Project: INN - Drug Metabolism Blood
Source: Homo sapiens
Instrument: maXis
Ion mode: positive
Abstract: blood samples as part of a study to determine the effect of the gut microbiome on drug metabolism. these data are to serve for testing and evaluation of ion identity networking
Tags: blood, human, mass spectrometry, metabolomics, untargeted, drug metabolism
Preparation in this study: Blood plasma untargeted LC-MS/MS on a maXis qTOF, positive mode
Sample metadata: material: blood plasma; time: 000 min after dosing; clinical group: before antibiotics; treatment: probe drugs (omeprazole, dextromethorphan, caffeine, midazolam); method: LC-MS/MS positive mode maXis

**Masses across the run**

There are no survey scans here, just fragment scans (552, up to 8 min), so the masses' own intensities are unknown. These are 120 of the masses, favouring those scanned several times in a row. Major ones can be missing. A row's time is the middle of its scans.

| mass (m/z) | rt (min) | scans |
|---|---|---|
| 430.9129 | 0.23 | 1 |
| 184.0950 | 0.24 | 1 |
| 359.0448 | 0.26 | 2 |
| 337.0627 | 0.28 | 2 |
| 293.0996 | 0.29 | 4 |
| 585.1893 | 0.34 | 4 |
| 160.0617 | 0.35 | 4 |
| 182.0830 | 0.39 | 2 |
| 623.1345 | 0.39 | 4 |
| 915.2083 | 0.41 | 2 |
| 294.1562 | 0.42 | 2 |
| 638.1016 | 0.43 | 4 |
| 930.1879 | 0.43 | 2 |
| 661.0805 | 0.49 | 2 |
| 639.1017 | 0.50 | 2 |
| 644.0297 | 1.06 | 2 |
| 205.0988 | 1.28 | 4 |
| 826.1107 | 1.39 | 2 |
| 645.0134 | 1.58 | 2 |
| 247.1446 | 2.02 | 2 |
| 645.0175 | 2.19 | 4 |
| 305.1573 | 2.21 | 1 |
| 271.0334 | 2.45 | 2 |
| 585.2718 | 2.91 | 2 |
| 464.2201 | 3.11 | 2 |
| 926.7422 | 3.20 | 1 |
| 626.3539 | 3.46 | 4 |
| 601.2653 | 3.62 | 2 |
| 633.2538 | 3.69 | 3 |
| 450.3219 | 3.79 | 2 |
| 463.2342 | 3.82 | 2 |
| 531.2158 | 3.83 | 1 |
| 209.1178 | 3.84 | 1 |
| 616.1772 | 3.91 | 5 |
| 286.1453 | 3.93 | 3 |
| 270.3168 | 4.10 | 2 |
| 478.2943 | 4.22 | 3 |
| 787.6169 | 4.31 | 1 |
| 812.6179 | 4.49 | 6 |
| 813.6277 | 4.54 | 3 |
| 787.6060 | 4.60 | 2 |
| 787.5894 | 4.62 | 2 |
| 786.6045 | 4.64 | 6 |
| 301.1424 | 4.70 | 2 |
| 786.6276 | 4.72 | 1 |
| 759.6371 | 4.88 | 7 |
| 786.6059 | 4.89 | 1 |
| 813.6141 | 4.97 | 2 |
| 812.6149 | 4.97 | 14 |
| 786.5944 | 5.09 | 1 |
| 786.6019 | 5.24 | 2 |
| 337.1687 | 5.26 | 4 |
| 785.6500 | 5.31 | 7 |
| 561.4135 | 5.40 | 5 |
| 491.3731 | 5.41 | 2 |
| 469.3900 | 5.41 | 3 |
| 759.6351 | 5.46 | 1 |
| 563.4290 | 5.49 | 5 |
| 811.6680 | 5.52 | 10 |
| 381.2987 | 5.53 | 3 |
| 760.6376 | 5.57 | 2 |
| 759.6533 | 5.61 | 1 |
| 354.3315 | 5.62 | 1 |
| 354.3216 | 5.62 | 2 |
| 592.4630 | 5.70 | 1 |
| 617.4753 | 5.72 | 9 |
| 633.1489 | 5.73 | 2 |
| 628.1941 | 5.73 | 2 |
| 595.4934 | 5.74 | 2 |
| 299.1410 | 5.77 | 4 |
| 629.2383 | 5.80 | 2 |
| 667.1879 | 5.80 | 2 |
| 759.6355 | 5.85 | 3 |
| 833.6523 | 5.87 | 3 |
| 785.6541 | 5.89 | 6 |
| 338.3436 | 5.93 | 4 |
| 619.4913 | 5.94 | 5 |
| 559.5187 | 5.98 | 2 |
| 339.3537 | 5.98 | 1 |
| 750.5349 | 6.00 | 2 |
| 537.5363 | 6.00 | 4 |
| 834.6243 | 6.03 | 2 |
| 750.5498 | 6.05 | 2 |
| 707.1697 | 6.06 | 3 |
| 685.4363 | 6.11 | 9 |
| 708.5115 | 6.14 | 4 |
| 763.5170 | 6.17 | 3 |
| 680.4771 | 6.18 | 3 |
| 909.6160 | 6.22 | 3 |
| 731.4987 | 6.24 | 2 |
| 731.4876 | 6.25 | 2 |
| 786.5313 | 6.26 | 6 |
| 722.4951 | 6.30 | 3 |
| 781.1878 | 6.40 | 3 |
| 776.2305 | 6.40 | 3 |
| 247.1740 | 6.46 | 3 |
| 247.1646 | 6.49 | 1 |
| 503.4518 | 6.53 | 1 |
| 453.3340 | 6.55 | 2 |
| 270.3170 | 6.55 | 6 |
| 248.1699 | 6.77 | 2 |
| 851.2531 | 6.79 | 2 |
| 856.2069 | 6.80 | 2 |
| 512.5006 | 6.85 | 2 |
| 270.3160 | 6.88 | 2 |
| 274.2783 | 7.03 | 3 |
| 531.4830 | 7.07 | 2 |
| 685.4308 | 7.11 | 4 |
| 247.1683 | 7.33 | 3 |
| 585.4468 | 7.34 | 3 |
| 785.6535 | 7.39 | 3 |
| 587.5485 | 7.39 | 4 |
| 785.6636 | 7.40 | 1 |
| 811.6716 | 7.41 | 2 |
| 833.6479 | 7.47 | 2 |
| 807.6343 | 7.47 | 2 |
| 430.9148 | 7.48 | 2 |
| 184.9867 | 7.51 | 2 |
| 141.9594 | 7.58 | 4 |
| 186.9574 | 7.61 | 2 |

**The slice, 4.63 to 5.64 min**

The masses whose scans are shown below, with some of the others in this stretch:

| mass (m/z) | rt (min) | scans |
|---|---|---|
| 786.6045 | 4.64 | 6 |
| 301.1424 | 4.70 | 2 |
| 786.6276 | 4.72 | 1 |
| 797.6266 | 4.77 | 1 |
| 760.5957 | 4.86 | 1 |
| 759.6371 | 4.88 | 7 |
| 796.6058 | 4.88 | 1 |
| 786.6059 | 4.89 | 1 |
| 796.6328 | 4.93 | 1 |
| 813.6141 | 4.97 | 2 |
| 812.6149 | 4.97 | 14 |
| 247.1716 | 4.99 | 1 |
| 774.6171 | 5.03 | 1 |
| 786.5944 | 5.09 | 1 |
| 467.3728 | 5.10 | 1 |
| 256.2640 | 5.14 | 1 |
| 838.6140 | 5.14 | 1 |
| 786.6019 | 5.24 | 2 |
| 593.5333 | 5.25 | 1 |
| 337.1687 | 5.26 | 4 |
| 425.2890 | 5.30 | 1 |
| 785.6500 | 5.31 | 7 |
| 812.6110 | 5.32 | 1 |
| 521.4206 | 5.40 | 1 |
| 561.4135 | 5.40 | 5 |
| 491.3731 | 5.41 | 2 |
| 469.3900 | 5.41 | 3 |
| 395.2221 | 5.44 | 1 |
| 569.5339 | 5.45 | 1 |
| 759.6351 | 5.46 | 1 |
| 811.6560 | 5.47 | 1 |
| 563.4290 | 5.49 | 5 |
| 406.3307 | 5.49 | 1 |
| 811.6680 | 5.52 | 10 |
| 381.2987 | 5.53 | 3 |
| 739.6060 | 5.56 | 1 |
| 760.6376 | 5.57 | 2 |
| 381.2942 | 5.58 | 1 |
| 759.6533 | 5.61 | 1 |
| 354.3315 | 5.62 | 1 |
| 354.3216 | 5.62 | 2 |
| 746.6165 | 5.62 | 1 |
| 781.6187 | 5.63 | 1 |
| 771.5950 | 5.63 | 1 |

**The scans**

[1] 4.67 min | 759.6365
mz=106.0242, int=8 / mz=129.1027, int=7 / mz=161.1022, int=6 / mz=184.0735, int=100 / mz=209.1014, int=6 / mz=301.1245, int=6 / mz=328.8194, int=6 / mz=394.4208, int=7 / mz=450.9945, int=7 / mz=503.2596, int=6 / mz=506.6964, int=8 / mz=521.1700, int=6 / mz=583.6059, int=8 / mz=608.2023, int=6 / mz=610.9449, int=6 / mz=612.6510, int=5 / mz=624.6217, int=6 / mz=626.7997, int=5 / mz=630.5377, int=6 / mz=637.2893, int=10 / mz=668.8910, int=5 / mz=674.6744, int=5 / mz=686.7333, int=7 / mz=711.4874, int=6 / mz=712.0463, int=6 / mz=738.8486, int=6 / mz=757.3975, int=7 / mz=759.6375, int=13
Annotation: Level 3: SM 38:1;O2 | C43H87N2O6P | [M+H]+.

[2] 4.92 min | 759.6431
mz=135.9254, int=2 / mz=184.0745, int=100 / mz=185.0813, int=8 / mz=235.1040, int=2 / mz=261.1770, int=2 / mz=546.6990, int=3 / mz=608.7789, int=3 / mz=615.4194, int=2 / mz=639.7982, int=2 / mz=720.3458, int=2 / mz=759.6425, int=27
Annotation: Ion C43H88N2O6P+, likely [M+H]+ of C43H87N2O6P; structure open. Likely class: Sphingolipids.

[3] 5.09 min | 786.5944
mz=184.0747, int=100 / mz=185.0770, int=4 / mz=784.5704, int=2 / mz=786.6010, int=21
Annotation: Ion formula C44H85NO8P+; adduct and structure open.

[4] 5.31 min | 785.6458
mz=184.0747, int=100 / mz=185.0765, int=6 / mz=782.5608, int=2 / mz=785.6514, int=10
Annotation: [M+H]+ of SM 40:2;O2, C45H89N2O6P.

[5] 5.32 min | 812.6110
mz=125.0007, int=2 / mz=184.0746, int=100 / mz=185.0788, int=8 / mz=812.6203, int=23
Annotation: [M+H]+ of PC 38:3, C46H86NO8P.

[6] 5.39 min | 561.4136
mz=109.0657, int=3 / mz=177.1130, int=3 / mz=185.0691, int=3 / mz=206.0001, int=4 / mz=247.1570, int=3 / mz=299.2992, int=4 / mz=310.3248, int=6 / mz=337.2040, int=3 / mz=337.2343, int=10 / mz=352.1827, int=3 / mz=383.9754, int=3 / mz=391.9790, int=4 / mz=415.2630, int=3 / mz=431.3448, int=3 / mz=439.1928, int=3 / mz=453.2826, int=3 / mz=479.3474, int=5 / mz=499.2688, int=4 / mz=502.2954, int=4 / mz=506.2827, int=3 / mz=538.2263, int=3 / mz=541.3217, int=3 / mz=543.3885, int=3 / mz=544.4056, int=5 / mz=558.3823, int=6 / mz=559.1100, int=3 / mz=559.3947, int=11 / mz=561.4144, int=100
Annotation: Tentative composition C32H58NaO6+. This scan alone may not settle the call.

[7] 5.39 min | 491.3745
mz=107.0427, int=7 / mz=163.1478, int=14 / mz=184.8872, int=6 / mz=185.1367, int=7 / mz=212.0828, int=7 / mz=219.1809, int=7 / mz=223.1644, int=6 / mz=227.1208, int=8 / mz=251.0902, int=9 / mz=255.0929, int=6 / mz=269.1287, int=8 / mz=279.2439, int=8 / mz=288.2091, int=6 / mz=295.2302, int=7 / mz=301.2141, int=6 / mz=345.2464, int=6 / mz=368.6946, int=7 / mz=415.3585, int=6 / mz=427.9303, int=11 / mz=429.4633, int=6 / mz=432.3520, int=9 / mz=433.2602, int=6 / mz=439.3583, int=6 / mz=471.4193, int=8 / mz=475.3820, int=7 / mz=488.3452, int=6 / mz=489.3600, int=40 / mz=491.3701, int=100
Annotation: Tentative composition C30H51O5+. This scan alone may not settle the call.

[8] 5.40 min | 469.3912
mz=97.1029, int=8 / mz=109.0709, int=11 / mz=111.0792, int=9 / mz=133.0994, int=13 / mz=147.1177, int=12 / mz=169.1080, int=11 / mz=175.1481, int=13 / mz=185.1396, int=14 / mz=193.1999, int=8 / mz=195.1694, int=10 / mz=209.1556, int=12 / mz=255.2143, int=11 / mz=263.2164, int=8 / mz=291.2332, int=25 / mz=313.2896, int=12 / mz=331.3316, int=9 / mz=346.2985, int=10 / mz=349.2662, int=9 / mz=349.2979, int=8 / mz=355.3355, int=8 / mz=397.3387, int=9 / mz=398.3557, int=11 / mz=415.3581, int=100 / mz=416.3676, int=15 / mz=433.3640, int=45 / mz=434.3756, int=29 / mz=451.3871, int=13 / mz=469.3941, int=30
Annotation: Tentative composition C28H53O5+. This scan alone may not settle the call.

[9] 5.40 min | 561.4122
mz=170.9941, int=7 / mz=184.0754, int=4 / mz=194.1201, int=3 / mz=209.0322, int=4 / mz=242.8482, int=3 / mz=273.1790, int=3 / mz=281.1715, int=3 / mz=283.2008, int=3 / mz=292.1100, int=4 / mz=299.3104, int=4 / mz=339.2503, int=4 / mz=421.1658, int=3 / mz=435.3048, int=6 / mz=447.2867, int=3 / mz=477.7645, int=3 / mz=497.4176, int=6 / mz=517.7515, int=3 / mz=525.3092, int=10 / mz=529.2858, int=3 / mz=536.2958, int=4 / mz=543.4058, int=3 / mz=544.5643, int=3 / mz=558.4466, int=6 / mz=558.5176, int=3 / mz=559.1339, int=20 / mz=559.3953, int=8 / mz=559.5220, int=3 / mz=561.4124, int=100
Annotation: Tentative composition C32H58NaO6+. This scan alone may not settle the call.

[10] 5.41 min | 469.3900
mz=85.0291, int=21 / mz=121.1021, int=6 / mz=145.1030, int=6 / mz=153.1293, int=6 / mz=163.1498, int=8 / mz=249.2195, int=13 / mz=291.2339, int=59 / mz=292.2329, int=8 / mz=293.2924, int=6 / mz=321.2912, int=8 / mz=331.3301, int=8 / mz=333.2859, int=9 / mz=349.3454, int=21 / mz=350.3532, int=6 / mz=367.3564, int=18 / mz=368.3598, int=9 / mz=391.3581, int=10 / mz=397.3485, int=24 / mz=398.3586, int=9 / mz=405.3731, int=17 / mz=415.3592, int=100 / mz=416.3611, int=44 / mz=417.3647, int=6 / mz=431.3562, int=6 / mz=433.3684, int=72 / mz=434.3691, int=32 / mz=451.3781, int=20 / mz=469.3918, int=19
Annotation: Fragment formulas: 433.3684 C28H49O3+, 415.3592 C28H47O2+, 397.3485 C28H45O+. Tentative composition C28H53O5+.

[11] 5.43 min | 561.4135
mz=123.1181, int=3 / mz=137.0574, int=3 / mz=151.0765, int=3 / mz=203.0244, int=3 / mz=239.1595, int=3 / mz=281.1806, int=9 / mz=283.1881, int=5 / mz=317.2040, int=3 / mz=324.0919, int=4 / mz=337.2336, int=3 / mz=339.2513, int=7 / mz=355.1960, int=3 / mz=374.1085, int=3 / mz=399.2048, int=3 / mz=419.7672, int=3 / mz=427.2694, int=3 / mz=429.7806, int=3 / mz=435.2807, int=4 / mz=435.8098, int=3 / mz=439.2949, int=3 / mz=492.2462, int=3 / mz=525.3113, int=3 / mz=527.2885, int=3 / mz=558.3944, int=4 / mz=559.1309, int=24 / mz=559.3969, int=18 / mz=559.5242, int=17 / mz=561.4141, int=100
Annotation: Tentative composition C32H58NaO6+. This scan alone may not settle the call.

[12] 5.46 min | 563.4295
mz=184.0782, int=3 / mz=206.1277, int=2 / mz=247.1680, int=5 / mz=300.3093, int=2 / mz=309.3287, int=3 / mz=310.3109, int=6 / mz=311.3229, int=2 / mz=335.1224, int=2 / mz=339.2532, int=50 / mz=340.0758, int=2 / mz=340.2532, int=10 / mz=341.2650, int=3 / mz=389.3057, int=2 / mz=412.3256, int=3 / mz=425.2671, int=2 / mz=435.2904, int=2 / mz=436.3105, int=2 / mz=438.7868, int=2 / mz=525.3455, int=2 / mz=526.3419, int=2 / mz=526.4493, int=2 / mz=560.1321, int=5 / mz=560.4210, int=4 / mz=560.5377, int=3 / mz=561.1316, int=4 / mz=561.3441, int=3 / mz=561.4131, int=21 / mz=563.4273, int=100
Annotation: Ion C32H60NaO6+, likely [M+Na]+ of C32H60O6; structure open. This scan alone may not settle the call.

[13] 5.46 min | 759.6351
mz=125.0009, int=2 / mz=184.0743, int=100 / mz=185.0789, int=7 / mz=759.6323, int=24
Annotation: SM 38:1;O2, C43H87N2O6P, [M+H]+; sphingomyelin by its class-specific fragments. Sum composition; the individual chains are not resolved.

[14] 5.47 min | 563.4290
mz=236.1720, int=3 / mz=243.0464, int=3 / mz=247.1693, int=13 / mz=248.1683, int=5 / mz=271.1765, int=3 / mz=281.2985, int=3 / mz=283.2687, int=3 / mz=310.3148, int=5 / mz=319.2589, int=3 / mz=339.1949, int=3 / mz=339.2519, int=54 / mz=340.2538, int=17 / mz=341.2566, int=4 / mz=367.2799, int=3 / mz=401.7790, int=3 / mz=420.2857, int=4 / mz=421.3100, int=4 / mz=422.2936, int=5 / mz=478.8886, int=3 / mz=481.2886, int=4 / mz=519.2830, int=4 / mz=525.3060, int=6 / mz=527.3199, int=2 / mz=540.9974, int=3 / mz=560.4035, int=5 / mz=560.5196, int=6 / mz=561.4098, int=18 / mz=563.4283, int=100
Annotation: Ion C32H60NaO6+, likely [M+Na]+ of C32H60O6; structure open. This scan alone may not settle the call.

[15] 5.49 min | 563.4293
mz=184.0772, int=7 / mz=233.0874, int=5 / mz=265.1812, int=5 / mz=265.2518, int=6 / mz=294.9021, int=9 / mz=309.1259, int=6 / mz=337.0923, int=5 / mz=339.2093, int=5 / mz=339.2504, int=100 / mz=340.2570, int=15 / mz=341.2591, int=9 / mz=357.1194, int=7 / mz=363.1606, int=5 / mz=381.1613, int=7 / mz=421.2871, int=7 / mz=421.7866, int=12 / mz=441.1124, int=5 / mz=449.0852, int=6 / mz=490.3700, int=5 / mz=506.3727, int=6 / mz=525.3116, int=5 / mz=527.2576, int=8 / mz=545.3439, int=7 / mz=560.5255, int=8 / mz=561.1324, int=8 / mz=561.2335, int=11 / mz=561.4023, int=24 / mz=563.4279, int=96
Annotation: Ion C32H60NaO6+, likely [M+Na]+ of C32H60O6; structure open. This scan alone may not settle the call.

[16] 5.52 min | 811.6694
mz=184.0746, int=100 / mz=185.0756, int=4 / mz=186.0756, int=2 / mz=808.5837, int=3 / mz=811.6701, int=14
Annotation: sphingomyelin; SM 42:3;O2; C47H91N2O6P; [M+H]+.

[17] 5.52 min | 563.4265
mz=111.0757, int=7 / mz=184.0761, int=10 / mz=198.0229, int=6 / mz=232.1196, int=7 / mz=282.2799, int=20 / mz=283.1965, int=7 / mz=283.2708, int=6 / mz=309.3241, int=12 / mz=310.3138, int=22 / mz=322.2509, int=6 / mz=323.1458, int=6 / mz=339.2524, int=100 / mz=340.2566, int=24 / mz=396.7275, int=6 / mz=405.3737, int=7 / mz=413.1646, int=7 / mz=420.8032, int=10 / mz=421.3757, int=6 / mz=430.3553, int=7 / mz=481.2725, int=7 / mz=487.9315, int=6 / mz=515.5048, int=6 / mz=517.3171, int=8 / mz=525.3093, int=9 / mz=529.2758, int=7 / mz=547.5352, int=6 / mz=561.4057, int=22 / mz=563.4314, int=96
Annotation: Tentative composition C32H60NaO6+. This scan alone may not settle the call.

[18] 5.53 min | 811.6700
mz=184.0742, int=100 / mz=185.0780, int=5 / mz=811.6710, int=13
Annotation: Lipid: SM 42:3;O2 (C47H91N2O6P, [M+H]+). Sum composition; the individual chains are not resolved.

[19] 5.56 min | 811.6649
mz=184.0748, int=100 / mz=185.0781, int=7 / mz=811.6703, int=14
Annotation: A weak lead: SM 42:3;O2, C47H91N2O6P, [M+H]+.

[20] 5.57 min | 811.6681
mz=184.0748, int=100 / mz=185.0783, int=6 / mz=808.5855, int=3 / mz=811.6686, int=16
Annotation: [M+H]+ of SM 42:3;O2, C47H91N2O6P (rule-based lipid annotation).

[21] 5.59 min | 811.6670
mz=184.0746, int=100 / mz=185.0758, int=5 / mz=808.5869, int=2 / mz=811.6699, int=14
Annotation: Level 3: SM 42:3;O2 | C47H91N2O6P | [M+H]+.

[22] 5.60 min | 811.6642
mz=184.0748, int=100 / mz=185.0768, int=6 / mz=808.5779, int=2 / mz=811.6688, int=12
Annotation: [M+H]+ of SM 42:3;O2, C47H91N2O6P.

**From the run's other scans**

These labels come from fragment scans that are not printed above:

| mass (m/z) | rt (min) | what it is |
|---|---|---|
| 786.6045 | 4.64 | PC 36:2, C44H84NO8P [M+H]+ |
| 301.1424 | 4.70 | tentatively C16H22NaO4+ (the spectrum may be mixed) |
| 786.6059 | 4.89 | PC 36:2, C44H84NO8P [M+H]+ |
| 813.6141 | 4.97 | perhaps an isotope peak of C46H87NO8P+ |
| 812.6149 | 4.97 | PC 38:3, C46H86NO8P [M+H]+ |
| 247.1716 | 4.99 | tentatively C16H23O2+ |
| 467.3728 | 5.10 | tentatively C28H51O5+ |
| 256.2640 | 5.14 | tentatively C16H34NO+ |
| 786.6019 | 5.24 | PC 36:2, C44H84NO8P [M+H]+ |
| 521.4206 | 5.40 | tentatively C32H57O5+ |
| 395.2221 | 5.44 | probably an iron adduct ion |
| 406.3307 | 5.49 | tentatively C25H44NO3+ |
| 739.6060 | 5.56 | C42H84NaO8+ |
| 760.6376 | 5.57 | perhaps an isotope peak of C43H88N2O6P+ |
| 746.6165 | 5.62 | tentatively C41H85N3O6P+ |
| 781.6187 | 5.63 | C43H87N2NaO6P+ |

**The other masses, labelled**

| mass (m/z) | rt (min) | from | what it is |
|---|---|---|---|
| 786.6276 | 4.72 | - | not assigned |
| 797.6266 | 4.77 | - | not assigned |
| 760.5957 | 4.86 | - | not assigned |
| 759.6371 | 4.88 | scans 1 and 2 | SM 38:1;O2, C43H87N2O6P [M+H]+ |
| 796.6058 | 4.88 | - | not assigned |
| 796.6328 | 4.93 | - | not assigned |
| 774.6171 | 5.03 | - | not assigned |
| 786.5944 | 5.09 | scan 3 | C44H85NO8P+ |
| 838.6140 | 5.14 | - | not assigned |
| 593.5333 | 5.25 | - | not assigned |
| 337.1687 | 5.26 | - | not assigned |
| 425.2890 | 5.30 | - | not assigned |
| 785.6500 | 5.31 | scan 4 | SM 40:2;O2, C45H89N2O6P [M+H]+ |
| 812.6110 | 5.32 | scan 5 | PC 38:3, C46H86NO8P [M+H]+ |
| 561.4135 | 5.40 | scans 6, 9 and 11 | tentatively C32H58NaO6+ |
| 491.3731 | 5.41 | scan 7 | tentatively C30H51O5+ |
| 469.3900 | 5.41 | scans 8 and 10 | tentatively C28H53O5+ |
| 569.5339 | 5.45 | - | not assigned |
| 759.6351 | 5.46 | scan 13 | SM 38:1;O2, C43H87N2O6P [M+H]+ |
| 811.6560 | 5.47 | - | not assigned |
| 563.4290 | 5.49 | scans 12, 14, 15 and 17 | probably C32H60O6 [M+Na]+ |
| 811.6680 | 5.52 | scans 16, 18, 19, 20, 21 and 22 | SM 42:3;O2, C47H91N2O6P [M+H]+ |
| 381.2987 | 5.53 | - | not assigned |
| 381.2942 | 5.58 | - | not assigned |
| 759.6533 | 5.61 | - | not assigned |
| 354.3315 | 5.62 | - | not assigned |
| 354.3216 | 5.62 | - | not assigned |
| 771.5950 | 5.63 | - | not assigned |